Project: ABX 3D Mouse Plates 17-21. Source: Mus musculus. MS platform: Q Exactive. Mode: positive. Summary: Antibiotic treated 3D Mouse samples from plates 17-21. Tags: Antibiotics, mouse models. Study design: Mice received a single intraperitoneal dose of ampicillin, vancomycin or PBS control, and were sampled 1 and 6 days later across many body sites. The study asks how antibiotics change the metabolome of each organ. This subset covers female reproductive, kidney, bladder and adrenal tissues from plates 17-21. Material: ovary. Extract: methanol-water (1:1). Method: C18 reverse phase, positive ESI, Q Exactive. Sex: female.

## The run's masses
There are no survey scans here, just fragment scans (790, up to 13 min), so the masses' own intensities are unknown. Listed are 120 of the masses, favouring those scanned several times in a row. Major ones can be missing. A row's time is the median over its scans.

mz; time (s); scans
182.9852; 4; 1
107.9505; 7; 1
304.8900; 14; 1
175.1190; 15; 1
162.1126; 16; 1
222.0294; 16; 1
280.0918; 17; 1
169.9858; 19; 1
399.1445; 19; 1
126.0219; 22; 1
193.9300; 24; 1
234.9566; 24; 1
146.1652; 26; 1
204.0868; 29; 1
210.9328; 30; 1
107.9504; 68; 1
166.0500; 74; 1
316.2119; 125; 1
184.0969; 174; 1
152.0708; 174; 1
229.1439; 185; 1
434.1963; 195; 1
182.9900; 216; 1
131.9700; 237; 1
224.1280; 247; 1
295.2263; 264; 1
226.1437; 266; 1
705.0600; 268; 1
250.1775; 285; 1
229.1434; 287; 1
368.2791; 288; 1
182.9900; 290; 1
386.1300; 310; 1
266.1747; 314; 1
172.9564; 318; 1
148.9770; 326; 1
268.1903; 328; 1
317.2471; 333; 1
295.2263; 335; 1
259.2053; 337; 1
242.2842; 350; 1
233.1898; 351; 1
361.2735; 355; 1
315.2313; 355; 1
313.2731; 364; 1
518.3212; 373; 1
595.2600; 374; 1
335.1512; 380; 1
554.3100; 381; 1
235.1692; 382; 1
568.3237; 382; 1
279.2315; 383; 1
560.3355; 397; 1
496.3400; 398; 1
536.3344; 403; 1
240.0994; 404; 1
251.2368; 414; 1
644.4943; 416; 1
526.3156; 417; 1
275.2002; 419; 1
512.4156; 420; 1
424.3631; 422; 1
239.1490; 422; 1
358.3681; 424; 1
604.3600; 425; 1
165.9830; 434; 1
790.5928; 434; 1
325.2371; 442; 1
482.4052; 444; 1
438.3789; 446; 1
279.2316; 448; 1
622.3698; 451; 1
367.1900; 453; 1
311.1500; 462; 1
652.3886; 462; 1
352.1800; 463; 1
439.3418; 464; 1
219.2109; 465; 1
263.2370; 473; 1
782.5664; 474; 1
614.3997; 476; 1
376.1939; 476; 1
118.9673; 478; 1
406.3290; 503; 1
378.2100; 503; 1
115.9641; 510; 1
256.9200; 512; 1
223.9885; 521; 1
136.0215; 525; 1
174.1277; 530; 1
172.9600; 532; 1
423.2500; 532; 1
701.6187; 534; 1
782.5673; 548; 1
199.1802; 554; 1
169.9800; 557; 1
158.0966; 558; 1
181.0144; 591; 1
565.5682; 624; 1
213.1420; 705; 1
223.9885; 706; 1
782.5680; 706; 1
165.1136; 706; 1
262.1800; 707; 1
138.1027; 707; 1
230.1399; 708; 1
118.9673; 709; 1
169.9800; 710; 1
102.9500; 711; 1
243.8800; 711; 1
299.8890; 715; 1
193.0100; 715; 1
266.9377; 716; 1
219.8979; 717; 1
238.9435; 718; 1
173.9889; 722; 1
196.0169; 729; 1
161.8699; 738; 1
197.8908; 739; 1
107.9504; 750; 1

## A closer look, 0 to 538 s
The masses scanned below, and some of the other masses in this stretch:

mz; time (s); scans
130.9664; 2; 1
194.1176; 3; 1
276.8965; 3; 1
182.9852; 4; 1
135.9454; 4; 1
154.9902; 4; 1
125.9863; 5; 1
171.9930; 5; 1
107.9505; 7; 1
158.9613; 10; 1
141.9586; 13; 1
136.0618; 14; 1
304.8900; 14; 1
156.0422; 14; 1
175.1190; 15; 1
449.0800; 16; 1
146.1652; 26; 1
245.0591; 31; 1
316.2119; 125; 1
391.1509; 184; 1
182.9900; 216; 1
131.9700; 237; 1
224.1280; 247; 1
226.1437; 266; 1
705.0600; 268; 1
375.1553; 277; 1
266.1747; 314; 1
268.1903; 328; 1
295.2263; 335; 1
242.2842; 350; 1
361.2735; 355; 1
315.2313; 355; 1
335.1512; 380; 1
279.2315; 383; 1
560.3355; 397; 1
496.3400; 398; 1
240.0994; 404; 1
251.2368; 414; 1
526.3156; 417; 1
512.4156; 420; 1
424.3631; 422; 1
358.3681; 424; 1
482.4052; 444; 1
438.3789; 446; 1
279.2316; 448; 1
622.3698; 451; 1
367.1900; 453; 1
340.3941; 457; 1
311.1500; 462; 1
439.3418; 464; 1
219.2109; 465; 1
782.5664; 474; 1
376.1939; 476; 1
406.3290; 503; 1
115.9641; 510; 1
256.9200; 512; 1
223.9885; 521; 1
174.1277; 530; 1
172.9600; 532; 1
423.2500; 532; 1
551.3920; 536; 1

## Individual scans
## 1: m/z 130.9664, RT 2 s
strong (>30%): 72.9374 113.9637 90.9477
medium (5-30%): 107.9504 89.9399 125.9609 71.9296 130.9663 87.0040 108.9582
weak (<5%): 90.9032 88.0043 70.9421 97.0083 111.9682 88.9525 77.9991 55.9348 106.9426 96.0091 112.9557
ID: Reads as inorganic or metal-containing ion. (p = 0.80)

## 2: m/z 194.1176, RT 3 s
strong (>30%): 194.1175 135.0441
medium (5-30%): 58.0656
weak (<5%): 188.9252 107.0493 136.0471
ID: Tentatively (4-carboxyphenyl)methyl-trimethylazanium, C[N+](C)(C)Cc1ccc(C(=O)O)cc1 (C11H16NO2, [M]+). (p = 0.58).
Annotated peaks: 58.0656 C3H8N+; 107.0493 C7H7O+ (C4H9NO lost); 135.0441 C8H7O2+ (C3H9N lost); 194.1175 C11H16NO2+ (precursor)
Candidates for C11H16NO2 [M]+, with the chance of each: (4-carboxyphenyl)methyl-trimethylazanium, C[N+](C)(C)Cc1ccc(C(=O)O)cc1: 58%; (3-carboxyphenyl)methyl-trimethylazanium, C[N+](C)(C)Cc1cccc(C(=O)O)c1: 6%; something else: 36%

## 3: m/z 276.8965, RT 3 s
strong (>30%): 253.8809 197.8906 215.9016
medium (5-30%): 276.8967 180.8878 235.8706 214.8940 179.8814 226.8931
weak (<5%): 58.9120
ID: Reads as inorganic or metal-containing ion. (p = 0.80)

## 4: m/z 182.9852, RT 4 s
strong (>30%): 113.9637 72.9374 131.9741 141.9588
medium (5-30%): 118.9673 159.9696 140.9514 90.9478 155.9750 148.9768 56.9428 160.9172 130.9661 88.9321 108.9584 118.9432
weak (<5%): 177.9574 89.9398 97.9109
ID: Reads as inorganic or metal-containing ion. (p = 0.80)

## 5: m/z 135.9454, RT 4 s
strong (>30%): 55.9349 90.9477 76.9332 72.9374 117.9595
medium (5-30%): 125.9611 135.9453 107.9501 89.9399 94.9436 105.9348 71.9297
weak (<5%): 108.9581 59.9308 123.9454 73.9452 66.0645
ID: Reads as inorganic or metal-containing ion. (p = 0.80)

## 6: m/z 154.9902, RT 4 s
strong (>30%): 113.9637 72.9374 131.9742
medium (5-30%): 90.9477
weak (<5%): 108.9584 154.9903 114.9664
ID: Reads as inorganic or metal-containing ion. (p = 0.80)

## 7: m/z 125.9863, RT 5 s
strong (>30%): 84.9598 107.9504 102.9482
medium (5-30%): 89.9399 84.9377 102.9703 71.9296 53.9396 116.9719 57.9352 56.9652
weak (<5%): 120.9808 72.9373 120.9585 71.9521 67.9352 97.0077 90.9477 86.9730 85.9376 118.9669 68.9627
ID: Reads as inorganic or metal-containing ion. (p = 0.80)

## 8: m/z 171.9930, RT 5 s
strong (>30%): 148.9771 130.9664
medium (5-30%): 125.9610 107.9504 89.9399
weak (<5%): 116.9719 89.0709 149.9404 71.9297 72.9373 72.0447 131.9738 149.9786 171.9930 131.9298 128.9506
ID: Reads as inorganic or metal-containing ion. (p = 0.80)

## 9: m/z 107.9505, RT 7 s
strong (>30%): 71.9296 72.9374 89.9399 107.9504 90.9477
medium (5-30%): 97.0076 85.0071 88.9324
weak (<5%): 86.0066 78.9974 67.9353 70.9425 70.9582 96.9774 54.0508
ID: Reads as inorganic or metal-containing ion. (p = 0.80)

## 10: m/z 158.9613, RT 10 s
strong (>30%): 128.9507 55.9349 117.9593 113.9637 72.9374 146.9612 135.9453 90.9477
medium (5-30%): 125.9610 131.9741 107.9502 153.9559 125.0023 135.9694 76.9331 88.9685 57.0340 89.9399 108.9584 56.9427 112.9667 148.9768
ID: Reads as salt cluster ion. (p = 0.80)

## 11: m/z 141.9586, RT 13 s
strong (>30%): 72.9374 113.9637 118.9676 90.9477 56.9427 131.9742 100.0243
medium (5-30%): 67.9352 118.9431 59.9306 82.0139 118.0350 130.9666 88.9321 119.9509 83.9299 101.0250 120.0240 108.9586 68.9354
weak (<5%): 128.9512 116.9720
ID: Reads as inorganic or metal-containing ion. (p = 0.80)

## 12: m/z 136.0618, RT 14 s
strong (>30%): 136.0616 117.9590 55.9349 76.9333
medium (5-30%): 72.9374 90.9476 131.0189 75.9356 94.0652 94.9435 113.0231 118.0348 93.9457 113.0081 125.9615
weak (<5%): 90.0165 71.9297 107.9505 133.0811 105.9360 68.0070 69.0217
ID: The ion is C5H6N5+. This scan alone may not settle the call. Much of the strong signal is not assigned to this ion.

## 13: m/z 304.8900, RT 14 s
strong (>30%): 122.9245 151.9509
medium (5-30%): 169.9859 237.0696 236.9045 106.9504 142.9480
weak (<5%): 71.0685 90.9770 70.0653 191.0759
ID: Reads as inorganic or metal-containing ion. (p = 0.80)

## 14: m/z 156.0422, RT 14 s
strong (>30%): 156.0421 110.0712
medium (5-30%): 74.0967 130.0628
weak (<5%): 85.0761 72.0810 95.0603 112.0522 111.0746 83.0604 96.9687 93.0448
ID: Reads as inorganic or metal-containing ion. This scan alone may not settle the call. (p = 0.78)

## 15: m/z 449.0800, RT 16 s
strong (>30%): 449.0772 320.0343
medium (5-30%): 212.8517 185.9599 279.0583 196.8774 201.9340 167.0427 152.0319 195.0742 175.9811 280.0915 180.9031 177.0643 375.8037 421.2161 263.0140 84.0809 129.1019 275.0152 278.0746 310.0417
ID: Small ions: 84.0809 C5H10N+.

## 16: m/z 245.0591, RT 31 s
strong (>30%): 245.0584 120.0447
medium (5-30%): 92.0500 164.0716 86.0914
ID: Likely formula C9H12N2O4S ([M+H]+, ion C9H13N2O4S+). (p = 0.89).
Annotated peaks: 92.0500 C6H6N+; 120.0447 C7H6NO+; 164.0716 C9H10NO2+ (H3NO2S lost); 245.0584 C9H13N2O4S+ (precursor)
Candidates for C9H12N2O4S [M+H]+, with the chance of each: O=C(Cc1cccnc1)NCCS(=O)(=O)O (in silico): 13%; something else: 87%

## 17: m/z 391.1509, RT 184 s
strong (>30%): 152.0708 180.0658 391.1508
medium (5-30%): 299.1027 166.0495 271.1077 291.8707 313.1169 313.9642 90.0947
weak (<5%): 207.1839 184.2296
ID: Tentative formulas, best first: C19H23N2O7+ 0.14. Small ions: 152.0708 C8H10NO2+.

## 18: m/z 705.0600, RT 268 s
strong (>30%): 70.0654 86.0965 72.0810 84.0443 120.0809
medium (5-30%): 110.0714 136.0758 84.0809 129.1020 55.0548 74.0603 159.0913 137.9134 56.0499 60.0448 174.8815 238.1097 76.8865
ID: Small ions: 159.0913 C10H11N2+, 136.0758 C8H10NO+, 129.1020 C6H13N2O+, 120.0809 C8H10N+, 110.0714 C5H8N3+, 86.0965 C5H12N+, 84.0809 C5H10N+, 84.0443 C4H6NO+, 74.0603 C3H8NO+, 72.0810 C4H10N+, 70.0654 C4H8N+, 60.0448 C2H6NO+, 56.0499 C3H6N+, 55.0548 C4H7+. Commonly read as 136.0758 (tyrosine immonium), 120.0809 (phenylalanine immonium), 110.0714 (histidine immonium), though other structures fit.

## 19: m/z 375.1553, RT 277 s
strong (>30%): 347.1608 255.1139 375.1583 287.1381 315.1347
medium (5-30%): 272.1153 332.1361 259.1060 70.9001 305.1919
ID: Likely formula C19H22N2O6 ([M+H]+, ion C19H23N2O6+). (p = 0.83).
Annotated peaks: 272.1153 C15H16N2O3+•; 287.1381 C16H19N2O3+ (C3H4O3 lost); 315.1347 C17H19N2O4+ (C2H4O2 lost); 332.1361 C17H20N2O5+•; 347.1608 C18H23N2O5+ (CO lost); 375.1583 C19H23N2O6+ (precursor)
Candidates for C19H22N2O6 [M+H]+, with the chance of each: Cc1c(C=O)[nH]c(Cc2[nH]c(C=O)c(C)c2CCC(=O)O)c1CCC(=O)O: 27%; COC(=O)CCc1c(C=O)[nH]c(C=C2NC(=O)C(CCC(=O)O)=C2C)c1C (in silico): 4%; COC(=O)CCc1c(C=C2NC(=O)C(C)=C2CCC(=O)O)[nH]c(C=O)c1C (in silico): 3%; something else: 66%

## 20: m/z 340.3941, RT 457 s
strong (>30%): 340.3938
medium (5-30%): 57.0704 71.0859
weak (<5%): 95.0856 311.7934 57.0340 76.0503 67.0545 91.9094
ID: Tentative composition C23H50N+. (p = 0.76). Likely class: Organonitrogen compounds.
Annotated peaks: 57.0704 C4H9+; 71.0859 C5H11+; 340.3938 C23H50N+ (precursor)

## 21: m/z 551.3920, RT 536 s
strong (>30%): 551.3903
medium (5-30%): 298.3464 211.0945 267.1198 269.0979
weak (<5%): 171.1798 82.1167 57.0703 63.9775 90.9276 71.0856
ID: Small ions: 71.0856 C5H11+, 57.0703 C4H9+.

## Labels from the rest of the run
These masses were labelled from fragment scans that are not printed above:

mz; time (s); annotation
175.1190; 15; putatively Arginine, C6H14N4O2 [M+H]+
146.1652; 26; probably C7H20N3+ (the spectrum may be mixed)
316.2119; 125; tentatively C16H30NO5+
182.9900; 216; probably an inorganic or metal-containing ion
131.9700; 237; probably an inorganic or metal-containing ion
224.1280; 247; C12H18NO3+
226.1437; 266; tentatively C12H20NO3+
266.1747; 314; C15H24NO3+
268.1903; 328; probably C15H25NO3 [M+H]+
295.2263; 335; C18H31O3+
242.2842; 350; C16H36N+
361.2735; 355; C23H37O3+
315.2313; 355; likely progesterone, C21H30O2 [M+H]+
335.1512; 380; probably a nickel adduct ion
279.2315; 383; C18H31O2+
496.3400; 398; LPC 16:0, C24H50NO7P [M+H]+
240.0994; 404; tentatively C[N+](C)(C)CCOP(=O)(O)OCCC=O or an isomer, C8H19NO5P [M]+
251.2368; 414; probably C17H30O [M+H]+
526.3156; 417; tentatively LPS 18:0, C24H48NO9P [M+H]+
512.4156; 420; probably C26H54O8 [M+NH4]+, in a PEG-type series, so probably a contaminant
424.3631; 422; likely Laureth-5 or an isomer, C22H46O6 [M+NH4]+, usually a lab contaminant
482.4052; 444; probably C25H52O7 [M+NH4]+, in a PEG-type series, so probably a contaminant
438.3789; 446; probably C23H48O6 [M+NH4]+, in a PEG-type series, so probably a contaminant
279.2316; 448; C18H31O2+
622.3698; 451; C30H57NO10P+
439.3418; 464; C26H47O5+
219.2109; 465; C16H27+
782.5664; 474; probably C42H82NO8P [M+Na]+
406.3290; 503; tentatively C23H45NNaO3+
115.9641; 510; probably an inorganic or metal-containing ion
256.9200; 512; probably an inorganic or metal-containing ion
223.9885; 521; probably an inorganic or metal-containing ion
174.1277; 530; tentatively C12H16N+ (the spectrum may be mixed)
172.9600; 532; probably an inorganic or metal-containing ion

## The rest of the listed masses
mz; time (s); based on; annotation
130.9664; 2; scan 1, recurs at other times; probably an inorganic or metal-containing ion (perhaps background, or a peak's tail)
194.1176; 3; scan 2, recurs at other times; tentatively (4-carboxyphenyl)methyl-trimethylazanium, C11H16NO2 [M]+, usually a lab contaminant (perhaps background, or a peak's tail)
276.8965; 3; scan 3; probably an inorganic or metal-containing ion
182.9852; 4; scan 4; probably an inorganic or metal-containing ion
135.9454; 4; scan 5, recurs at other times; probably an inorganic or metal-containing ion (perhaps background, or a peak's tail)
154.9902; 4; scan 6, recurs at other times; probably an inorganic or metal-containing ion (perhaps background, or a peak's tail)
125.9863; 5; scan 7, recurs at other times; probably an inorganic or metal-containing ion (perhaps background, or a peak's tail)
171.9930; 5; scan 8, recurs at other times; probably an inorganic or metal-containing ion (perhaps background, or a peak's tail)
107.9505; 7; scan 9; probably an inorganic or metal-containing ion
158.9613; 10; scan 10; probably a salt cluster ion
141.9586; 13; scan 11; probably an inorganic or metal-containing ion
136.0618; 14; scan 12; probably C5H6N5+ (the spectrum may be mixed)
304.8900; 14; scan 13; probably an inorganic or metal-containing ion
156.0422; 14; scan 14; probably an inorganic or metal-containing ion
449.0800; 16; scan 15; unlabelled
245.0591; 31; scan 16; probably C9H12N2O4S [M+H]+
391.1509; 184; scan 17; unlabelled
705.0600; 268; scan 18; unlabelled
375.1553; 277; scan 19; probably C19H22N2O6 [M+H]+
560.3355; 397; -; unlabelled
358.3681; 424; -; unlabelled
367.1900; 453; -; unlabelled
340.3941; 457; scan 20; tentatively C23H50N+
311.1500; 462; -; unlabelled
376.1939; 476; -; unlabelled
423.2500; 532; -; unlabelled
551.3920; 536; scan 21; unlabelled